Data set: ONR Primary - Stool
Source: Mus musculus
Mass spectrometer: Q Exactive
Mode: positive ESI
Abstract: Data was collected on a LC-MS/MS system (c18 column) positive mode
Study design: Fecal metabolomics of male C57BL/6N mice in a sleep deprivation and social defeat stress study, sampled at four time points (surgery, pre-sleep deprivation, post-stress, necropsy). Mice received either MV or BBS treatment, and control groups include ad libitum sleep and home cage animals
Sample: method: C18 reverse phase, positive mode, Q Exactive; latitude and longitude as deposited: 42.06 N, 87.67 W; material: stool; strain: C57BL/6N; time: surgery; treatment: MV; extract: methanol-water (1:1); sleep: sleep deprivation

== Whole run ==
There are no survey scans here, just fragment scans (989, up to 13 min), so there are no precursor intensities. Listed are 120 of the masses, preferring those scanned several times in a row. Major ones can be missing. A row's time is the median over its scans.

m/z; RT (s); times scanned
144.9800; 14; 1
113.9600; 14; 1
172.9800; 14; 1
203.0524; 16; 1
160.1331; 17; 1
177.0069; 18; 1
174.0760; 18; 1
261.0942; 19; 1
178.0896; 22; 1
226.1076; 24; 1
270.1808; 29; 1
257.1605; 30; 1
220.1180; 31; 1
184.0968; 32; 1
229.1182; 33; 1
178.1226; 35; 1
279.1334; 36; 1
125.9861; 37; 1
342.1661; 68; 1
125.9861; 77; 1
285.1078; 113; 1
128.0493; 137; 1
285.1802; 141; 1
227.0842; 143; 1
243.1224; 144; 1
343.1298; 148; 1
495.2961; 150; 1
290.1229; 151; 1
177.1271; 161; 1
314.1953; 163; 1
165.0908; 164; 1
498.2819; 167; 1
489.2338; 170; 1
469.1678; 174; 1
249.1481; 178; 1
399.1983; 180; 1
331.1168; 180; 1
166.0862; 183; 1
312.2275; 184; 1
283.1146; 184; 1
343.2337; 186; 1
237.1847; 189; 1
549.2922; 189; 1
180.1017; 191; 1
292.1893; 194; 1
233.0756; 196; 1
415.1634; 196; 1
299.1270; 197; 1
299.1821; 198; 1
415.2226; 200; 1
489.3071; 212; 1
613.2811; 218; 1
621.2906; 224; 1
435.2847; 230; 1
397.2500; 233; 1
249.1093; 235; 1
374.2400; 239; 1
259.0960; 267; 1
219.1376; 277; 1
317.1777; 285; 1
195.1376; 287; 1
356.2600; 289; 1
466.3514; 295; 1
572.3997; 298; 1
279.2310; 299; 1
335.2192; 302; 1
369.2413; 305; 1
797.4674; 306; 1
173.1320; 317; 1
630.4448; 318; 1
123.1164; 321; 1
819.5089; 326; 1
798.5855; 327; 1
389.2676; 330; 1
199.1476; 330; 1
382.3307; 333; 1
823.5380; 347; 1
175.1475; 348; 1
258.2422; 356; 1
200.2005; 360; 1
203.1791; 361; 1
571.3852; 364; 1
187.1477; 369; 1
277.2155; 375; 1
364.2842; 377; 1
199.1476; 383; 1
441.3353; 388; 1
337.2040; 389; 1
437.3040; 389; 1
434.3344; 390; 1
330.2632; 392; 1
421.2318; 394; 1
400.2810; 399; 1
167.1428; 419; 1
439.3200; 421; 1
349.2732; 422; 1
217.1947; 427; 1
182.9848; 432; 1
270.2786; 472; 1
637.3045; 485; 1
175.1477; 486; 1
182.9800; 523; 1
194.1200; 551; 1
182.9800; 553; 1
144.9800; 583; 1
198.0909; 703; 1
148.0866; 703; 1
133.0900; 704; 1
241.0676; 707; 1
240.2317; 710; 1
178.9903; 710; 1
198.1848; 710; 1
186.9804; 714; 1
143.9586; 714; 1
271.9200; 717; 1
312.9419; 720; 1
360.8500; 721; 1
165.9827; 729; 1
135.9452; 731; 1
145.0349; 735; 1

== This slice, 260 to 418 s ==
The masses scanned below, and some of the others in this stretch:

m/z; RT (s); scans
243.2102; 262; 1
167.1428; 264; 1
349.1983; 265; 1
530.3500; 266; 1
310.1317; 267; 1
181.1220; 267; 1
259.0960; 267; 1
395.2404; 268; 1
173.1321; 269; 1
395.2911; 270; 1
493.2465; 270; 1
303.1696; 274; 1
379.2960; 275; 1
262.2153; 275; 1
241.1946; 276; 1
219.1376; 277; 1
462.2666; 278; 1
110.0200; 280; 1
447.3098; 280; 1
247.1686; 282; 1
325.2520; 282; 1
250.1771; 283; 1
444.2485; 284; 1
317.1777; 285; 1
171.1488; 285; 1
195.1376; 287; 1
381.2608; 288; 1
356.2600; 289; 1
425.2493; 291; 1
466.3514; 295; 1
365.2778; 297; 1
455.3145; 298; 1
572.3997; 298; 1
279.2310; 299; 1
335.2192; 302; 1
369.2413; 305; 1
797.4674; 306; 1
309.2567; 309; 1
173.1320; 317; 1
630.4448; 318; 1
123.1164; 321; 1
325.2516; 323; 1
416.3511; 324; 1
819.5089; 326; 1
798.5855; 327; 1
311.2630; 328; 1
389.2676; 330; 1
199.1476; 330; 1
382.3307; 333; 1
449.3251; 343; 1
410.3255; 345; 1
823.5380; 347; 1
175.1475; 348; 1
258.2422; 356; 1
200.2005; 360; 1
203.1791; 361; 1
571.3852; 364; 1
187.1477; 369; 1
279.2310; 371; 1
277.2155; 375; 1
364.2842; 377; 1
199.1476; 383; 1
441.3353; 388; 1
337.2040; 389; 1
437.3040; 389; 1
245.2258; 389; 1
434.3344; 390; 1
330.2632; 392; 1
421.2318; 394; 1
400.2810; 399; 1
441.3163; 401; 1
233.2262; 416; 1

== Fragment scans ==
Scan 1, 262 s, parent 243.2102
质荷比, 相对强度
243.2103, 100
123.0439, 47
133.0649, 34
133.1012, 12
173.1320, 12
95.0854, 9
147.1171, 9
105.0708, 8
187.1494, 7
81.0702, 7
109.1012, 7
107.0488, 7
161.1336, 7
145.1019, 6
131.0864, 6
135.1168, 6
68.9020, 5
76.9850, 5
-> Composition C18H27+; not identified further. This scan alone may not settle the call.

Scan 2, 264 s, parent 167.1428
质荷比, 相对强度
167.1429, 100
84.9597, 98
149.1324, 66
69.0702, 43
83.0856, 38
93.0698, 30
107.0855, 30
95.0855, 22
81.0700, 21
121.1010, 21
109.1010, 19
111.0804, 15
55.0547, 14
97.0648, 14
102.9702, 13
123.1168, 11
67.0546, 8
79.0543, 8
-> Composition C11H19O+; not identified further.
Peak formulas, by exact mass:
  55.0547 = C4H7+
  67.0546 = C5H7+
  69.0702 = C5H9+ loss of C6H10O
  79.0543 = C6H7+ loss of C5H12O
  81.0700 = C6H9+ loss of C5H10O
  83.0856 = C6H11+ loss of C5H8O
  93.0698 = C7H9+ loss of C4H10O
  95.0855 = C7H11+ loss of C4H8O
  97.0648 = C6H9O+ loss of C5H10
  107.0855 = C8H11+ loss of C3H8O
  109.1010 = C8H13+ loss of C3H6O
  111.0804 = C7H11O+ loss of C4H8
  121.1010 = C9H13+ loss of C2H6O
  123.1168 = C9H15+ loss of C2H4O
  149.1324 = C11H17+ loss of H2O
  167.1429 = C11H19O+ (precursor)

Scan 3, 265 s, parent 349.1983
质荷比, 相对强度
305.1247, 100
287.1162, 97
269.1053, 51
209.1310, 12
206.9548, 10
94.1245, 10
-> Ion formula probably C18H30NaO5+. This scan alone may not settle the call. Some main peaks are unassigned, so the spectrum may be mixed.

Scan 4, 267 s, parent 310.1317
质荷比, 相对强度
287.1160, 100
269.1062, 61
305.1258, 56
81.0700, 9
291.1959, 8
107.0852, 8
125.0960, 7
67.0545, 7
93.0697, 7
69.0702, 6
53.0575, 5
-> By mass alone: 125.0960 C8H13O+, 107.0852 C8H11+, 93.0697 C7H9+, 81.0700 C6H9+, 69.0702 C5H9+, 67.0545 C5H7+. No formula scored well. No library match.

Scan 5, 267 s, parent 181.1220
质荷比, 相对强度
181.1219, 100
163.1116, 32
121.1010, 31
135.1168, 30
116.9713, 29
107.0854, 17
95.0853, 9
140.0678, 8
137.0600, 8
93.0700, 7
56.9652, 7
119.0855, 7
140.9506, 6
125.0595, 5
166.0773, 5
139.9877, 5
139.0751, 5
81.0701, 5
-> [M+H]+ of C11H16O2, probably Dihydroactinidiolide, CC1(C)CCCC2(C)OC(=O)C=C12.
Possible structures for C11H16O2 [M+H]+ (probability):
  Dihydroactinidiolide, CC1(C)CCCC2(C)OC(=O)C=C12 (85%)
  none of these (15%)
Peak formulas, by exact mass:
  81.0701 = C6H9+
  93.0700 = C7H9+ loss of C4H8O2
  95.0853 = C7H11+ loss of C4H6O2
  107.0854 = C8H11+ loss of C3H6O2
  119.0855 = C9H11+ loss of C2H6O2
  121.1010 = C9H13+ loss of C2H4O2
  125.0595 = C7H9O2+ loss of C4H8
  135.1168 = C10H15+ loss of CH2O2
  137.0600 = C8H9O2+ loss of C3H8
  139.0751 = C8H11O2+ loss of C3H6
  163.1116 = C11H15O+ loss of H2O
  181.1219 = C11H17O2+ (precursor)

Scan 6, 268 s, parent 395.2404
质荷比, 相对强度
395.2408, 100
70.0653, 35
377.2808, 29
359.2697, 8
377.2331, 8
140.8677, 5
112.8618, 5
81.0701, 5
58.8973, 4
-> By mass alone: 81.0701 C6H9+, 70.0653 C4H8N+. No formula scored well. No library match.

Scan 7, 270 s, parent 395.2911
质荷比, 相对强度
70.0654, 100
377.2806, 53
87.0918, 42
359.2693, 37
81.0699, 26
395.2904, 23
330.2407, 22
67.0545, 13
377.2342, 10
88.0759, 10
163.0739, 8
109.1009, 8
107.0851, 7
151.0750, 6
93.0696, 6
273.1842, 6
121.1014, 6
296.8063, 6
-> Ion C22H39N2O4+, likely [M+H]+ of C22H38N2O4; structure open.
Peak formulas, by exact mass:
  67.0545 = C5H7+
  70.0654 = C4H8N+
  81.0699 = C6H9+
  87.0918 = C4H11N2+
  88.0759 = C4H10NO+
  93.0696 = C7H9+
  107.0851 = C8H11+
  109.1009 = C8H13+
  121.1014 = C9H13+
  151.0750 = C9H11O2+
  359.2693 = C22H35N2O2+ loss of 2 H2O
  377.2806 = C22H37N2O3+ loss of H2O
  395.2904 = C22H39N2O4+ (precursor)

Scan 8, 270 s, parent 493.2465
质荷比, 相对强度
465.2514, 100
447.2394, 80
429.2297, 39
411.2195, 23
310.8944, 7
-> Mass differences fit CO to 465.2514, CH2O2 + H2O to 429.2297. No formula scored well. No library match.

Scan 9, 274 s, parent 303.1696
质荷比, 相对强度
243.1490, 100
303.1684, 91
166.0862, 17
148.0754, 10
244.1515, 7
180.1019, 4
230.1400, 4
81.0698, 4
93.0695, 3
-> [M+H]+ of C17H22N2O3; a weak lead is CCC1=C(C)C(=O)NC1=Cc1[nH]c(C)c(CCC(=O)O)c1C or something close to it. Class: Tetrapyrroles and derivatives.
Possible structures for C17H22N2O3 [M+H]+ (probability):
  CCC1=C(C)C(=O)NC1=Cc1[nH]c(C)c(CCC(=O)O)c1C (29%)
  CCC1=C(CC)C(=Cc2[nH]cc(CCC(=O)O)c2C)NC1=O (5%)
  CCC1=C(C)C(=O)NC1=Cc1cc(C)c(CCCC(=O)O)[nH]1 (4%)
  none of these (62%)
Peak formulas, by exact mass:
  148.0754 = C9H10NO+
  166.0862 = C9H12NO2+
  180.1019 = C10H14NO2+
  243.1490 = C15H19N2O+ loss of C2H4O2
  303.1684 = C17H23N2O3+ (precursor)

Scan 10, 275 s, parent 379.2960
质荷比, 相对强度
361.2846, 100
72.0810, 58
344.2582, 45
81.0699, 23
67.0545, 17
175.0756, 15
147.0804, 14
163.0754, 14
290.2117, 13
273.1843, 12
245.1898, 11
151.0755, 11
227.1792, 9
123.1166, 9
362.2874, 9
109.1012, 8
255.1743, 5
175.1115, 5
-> Ion C22H39N2O3+, likely [M+H]+ of C22H38N2O3; structure open.
Peak formulas, by exact mass:
  67.0545 = C5H7+
  72.0810 = C4H10N+
  81.0699 = C6H9+
  109.1012 = C8H13+
  123.1166 = C9H15+
  147.0804 = C10H11O+
  151.0755 = C9H11O2+
  163.0754 = C10H11O2+
  175.0756 = C11H11O2+
  175.1115 = C12H15O+
  245.1898 = C17H25O+
  290.2117 = C18H28NO2+ loss of C4H11NO
  344.2582 = C22H34NO2+ loss of H2O + NH3
  361.2846 = C22H37N2O2+ loss of H2O

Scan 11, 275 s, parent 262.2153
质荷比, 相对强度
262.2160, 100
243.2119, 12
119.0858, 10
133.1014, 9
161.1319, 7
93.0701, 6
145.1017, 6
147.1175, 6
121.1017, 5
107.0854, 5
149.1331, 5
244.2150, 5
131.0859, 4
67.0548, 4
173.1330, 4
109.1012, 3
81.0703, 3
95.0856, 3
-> Ion formula probably C17H28NO+.
Peak formulas, by exact mass:
  67.0548 = C5H7+
  81.0703 = C6H9+
  93.0701 = C7H9+
  95.0856 = C7H11+
  107.0854 = C8H11+
  109.1012 = C8H13+
  119.0858 = C9H11+
  121.1017 = C9H13+
  131.0859 = C10H11+
  133.1014 = C10H13+
  145.1017 = C11H13+
  147.1175 = C11H15+
  149.1331 = C11H17+
  161.1319 = C12H17+
  173.1330 = C13H17+ loss of C4H11NO
  262.2160 = C17H28NO+ (precursor)

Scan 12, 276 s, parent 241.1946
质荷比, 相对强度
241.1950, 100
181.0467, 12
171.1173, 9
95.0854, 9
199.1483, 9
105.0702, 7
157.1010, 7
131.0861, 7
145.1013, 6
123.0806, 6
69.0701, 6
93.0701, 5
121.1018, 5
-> Ion formula probably C18H25+.
Peak formulas, by exact mass:
  69.0701 = C5H9+
  93.0701 = C7H9+
  95.0854 = C7H11+
  105.0702 = C8H9+
  121.1018 = C9H13+
  131.0861 = C10H11+
  145.1013 = C11H13+ loss of C7H12
  157.1010 = C12H13+ loss of C6H12
  171.1173 = C13H15+ loss of C5H10
  199.1483 = C15H19+ loss of C3H6
  241.1950 = C18H25+ (precursor)

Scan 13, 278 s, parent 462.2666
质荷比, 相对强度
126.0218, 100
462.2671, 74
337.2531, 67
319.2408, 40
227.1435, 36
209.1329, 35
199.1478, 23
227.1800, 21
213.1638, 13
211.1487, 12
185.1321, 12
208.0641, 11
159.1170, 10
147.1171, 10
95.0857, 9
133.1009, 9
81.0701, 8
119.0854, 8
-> Ion formula probably C26H40NO4S+.
Peak formulas, by exact mass:
  81.0701 = C6H9+
  95.0857 = C7H11+
  119.0854 = C9H11+
  126.0218 = C2H8NO3S+
  133.1009 = C10H13+
  147.1171 = C11H15+
  159.1170 = C12H15+
  185.1321 = C14H17+
  199.1478 = C15H19+
  208.0641 = C7H14NO4S+
  209.1329 = C16H17+
  211.1487 = C16H19+
  213.1638 = C16H21+
  227.1435 = C16H19O+
  227.1800 = C17H23+
  319.2408 = C24H31+
  337.2531 = C24H33O+
  462.2671 = C26H40NO4S+ (precursor)

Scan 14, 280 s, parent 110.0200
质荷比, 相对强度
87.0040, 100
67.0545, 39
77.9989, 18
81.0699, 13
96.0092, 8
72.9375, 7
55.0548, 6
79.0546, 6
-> No formula scored well. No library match.

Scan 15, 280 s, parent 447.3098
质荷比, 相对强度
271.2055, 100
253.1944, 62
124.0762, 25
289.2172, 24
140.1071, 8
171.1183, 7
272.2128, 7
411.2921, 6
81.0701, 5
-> Ion C27H43O5+, likely [M+H]+ of C27H42O5; structure open.
Peak formulas, by exact mass:
  81.0701 = C6H9+
  253.1944 = C19H25+
  271.2055 = C19H27O+

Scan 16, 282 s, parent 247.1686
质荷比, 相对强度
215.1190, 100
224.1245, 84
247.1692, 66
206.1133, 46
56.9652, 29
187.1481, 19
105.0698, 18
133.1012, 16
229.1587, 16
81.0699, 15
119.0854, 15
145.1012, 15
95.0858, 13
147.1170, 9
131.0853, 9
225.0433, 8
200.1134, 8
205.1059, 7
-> Composition C16H23O2+; not identified further. Some main peaks are unassigned, so the spectrum may be mixed.

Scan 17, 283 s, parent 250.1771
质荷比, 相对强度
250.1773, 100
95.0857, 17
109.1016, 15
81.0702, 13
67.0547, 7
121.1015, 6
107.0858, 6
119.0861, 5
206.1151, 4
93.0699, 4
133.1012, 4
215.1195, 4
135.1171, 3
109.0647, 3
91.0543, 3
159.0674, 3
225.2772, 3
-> Ion C13H25NNaO2+, likely [M+Na]+ of C13H25NO2; structure open. Another ion of the same compound would help confirm this.
Peak formulas, by exact mass:
  67.0547 = C5H7+
  81.0702 = C6H9+
  91.0543 = C7H7+
  93.0699 = C7H9+
  95.0857 = C7H11+
  107.0858 = C8H11+
  109.0647 = C7H9O+
  109.1016 = C8H13+
  119.0861 = C9H11+
  121.1015 = C9H13+
  133.1012 = C10H13+
  135.1171 = C10H15+
  206.1151 = C10H17NNaO2+ loss of C3H8
  250.1773 = C13H25NNaO2+ (precursor)

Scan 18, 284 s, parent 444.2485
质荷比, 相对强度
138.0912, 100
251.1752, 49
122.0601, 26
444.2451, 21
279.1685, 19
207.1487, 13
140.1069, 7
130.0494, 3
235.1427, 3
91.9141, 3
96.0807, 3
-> By mass alone: 140.1069 C8H14NO+, 138.0912 C8H12NO+, 122.0601 C7H8NO+. No formula scored well. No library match.

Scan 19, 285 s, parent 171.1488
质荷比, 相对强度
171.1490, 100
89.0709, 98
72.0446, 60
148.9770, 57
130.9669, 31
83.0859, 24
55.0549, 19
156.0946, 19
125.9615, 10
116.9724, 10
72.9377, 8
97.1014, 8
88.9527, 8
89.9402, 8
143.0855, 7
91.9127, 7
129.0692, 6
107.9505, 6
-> [M+H]+ of C9H18N2O; best candidate, uncertain: 3-Cyclohexyl-1,1-dimethylurea, CN(C)C(=O)NC1CCCCC1.
Possible structures for C9H18N2O [M+H]+ (probability):
  3-Cyclohexyl-1,1-dimethylurea, CN(C)C(=O)NC1CCCCC1 (58%)
  none of these (42%)
Peak formulas, by exact mass:
  55.0549 = C4H7+
  72.0446 = C3H6NO+ loss of C6H13N
  83.0859 = C6H11+ loss of C3H8N2O
  89.0709 = C3H9N2O+ loss of C6H10
  97.1014 = C7H13+ loss of C2H6N2O
  171.1490 = C9H19N2O+ (precursor)

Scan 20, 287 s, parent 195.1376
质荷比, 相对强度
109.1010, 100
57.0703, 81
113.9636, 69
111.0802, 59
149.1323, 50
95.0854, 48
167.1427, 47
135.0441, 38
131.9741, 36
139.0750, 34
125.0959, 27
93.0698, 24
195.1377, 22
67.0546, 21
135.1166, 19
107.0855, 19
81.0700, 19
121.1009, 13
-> Ion C12H19O2+, likely [M+H]+ of C12H18O2; structure open.
Peak formulas, by exact mass:
  57.0703 = C4H9+
  67.0546 = C5H7+
  81.0700 = C6H9+
  93.0698 = C7H9+
  95.0854 = C7H11+
  107.0855 = C8H11+ loss of C4H8O2
  109.1010 = C8H13+ loss of C4H6O2
  111.0802 = C7H11O+ loss of C5H8O
  121.1009 = C9H13+ loss of C3H6O2
  125.0959 = C8H13O+ loss of C4H6O
  135.1166 = C10H15+ loss of C2H4O2
  139.0750 = C8H11O2+ loss of C4H8
  149.1323 = C11H17+ loss of CH2O2
  167.1427 = C11H19O+ loss of CO
  195.1377 = C12H19O2+ (precursor)

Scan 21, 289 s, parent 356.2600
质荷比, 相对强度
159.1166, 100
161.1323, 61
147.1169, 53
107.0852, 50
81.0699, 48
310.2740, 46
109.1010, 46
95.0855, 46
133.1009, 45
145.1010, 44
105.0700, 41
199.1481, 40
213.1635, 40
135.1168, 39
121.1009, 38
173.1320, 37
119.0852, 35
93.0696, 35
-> By mass alone: 161.1323 C12H17+, 159.1166 C12H15+, 147.1169 C11H15+, 145.1010 C11H13+, 135.1168 C10H15+, 133.1009 C10H13+, 121.1009 C9H13+, 119.0852 C9H11+, 109.1010 C8H13+, 107.0852 C8H11+, 105.0700 C8H9+, 95.0855 C7H11+, 93.0696 C7H9+, 81.0699 C6H9+. Ranked ion formulas (unconfirmed): C20H38NO2S+ 0.34. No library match.

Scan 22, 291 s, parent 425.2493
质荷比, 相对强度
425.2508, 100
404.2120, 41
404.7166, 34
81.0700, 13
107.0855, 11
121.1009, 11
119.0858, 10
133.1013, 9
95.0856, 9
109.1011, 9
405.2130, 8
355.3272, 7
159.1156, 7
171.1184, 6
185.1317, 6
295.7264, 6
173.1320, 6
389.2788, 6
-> By mass alone: 173.1320 C13H17+, 133.1013 C10H13+, 121.1009 C9H13+, 119.0858 C9H11+, 109.1011 C8H13+, 107.0855 C8H11+, 95.0856 C7H11+, 81.0700 C6H9+. No formula scored well. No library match.

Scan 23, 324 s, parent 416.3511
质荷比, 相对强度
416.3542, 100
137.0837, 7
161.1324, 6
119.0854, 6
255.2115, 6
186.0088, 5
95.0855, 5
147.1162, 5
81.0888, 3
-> [M+H]+ of C27H45NO2, probably Tomatidine, CC1CCC2(NC1)OC1CC3C4CCC5CC(O)CCC5(C)C4CCC3(C)C1C2C. Class: Steroids and steroid derivatives.
Possible structures for C27H45NO2 [M+H]+ (probability):
  Tomatidine, CC1CCC2(NC1)OC1CC3C4CCC5CC(O)CCC5(C)C4CCC3(C)C1C2C (75%)
  Jurubidine, CC1CCC2(OC1)OC1CC3C4CCC5CC(N)CCC5(C)C4CCC3(C)C1C2C (10%)
  CC1=C(CCC(C)CN)OC2CC3C4CCC5CC(O)CCC5(C)C4CCC3(C)C12 (5%)
  none of these (10%)
Peak formulas, by exact mass:
  95.0855 = C7H11+
  119.0854 = C9H11+
  137.0837 = C8H11NO+•
  147.1162 = C11H15+
  161.1324 = C12H17+
  255.2115 = C19H27+
  416.3542 = C27H46NO2+ (precursor)

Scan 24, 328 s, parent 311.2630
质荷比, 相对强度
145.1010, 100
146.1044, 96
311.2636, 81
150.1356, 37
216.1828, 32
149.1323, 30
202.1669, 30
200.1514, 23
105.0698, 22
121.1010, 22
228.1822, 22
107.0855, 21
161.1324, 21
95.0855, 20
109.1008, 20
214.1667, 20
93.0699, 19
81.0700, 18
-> By mass alone: 109.1008 C8H13+, 107.0855 C8H11+, 105.0698 C8H9+, 95.0855 C7H11+, 93.0699 C7H9+, 81.0700 C6H9+. No formula scored well. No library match.

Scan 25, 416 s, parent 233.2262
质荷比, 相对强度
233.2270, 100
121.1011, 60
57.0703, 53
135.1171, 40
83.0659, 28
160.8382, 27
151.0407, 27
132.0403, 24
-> Ion formula probably C17H29+.
Peak formulas, by exact mass:
  57.0703 = C4H9+
  121.1011 = C9H13+
  135.1171 = C10H15+ loss of C7H14
  233.2270 = C17H29+ (precursor)

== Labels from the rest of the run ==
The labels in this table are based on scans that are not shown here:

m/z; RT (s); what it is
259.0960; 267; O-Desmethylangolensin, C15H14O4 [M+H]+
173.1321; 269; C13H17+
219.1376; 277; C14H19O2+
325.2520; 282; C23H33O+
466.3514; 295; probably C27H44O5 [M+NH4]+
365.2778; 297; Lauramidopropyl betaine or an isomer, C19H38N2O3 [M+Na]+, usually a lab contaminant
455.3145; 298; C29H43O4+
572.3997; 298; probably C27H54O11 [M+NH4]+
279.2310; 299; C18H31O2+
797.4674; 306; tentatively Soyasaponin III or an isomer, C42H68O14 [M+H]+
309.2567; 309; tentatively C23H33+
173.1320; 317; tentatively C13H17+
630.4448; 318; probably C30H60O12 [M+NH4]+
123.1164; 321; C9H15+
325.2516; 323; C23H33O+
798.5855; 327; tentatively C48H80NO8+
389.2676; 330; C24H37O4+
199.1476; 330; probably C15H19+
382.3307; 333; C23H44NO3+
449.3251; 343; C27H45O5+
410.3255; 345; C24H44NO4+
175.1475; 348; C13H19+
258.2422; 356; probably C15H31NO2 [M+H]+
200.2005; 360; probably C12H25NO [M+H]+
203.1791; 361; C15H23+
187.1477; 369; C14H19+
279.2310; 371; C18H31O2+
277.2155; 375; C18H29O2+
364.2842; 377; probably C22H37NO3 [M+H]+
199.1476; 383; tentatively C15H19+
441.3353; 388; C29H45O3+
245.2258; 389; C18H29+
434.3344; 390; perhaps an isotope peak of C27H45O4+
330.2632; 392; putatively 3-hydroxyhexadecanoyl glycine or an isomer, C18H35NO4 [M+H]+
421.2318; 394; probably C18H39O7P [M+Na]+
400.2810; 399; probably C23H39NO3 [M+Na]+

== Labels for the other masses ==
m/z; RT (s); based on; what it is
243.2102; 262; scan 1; probably C18H27+
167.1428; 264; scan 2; C11H19O+
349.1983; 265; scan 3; tentatively C18H30NaO5+ (the spectrum may be mixed)
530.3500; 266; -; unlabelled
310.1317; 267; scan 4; unlabelled
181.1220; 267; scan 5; likely Dihydroactinidiolide, C11H16O2 [M+H]+
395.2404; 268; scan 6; unlabelled
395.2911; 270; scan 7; probably C22H38N2O4 [M+H]+
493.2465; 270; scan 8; unlabelled
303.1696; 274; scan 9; tentatively CCC1=C(C)C(=O)NC1=Cc1[nH]c(C)c(CCC(=O)O)c1C or an isomer, C17H22N2O3 [M+H]+
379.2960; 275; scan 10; probably C22H38N2O3 [M+H]+
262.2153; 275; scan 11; tentatively C17H28NO+
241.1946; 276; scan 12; tentatively C18H25+
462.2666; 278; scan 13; tentatively C26H40NO4S+
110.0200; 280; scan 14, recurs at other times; unlabelled (perhaps background, or a peak's tail)
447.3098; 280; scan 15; probably C27H42O5 [M+H]+
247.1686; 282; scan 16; probably C16H23O2+ (the spectrum may be mixed)
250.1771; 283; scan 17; probably C13H25NO2 [M+Na]+
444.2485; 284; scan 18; unlabelled
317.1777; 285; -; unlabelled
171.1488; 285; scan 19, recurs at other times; tentatively 3-Cyclohexyl-1,1-dimethylurea, C9H18N2O [M+H]+ (perhaps background, or a peak's tail)
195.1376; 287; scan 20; probably C12H18O2 [M+H]+
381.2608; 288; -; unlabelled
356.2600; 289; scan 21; unlabelled
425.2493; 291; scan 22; unlabelled
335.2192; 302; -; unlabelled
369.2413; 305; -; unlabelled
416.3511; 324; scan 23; likely Tomatidine, C27H45NO2 [M+H]+
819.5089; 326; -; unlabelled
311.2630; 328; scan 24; unlabelled
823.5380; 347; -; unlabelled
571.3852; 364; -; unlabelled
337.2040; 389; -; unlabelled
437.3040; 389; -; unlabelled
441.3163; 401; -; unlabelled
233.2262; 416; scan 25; tentatively C17H29+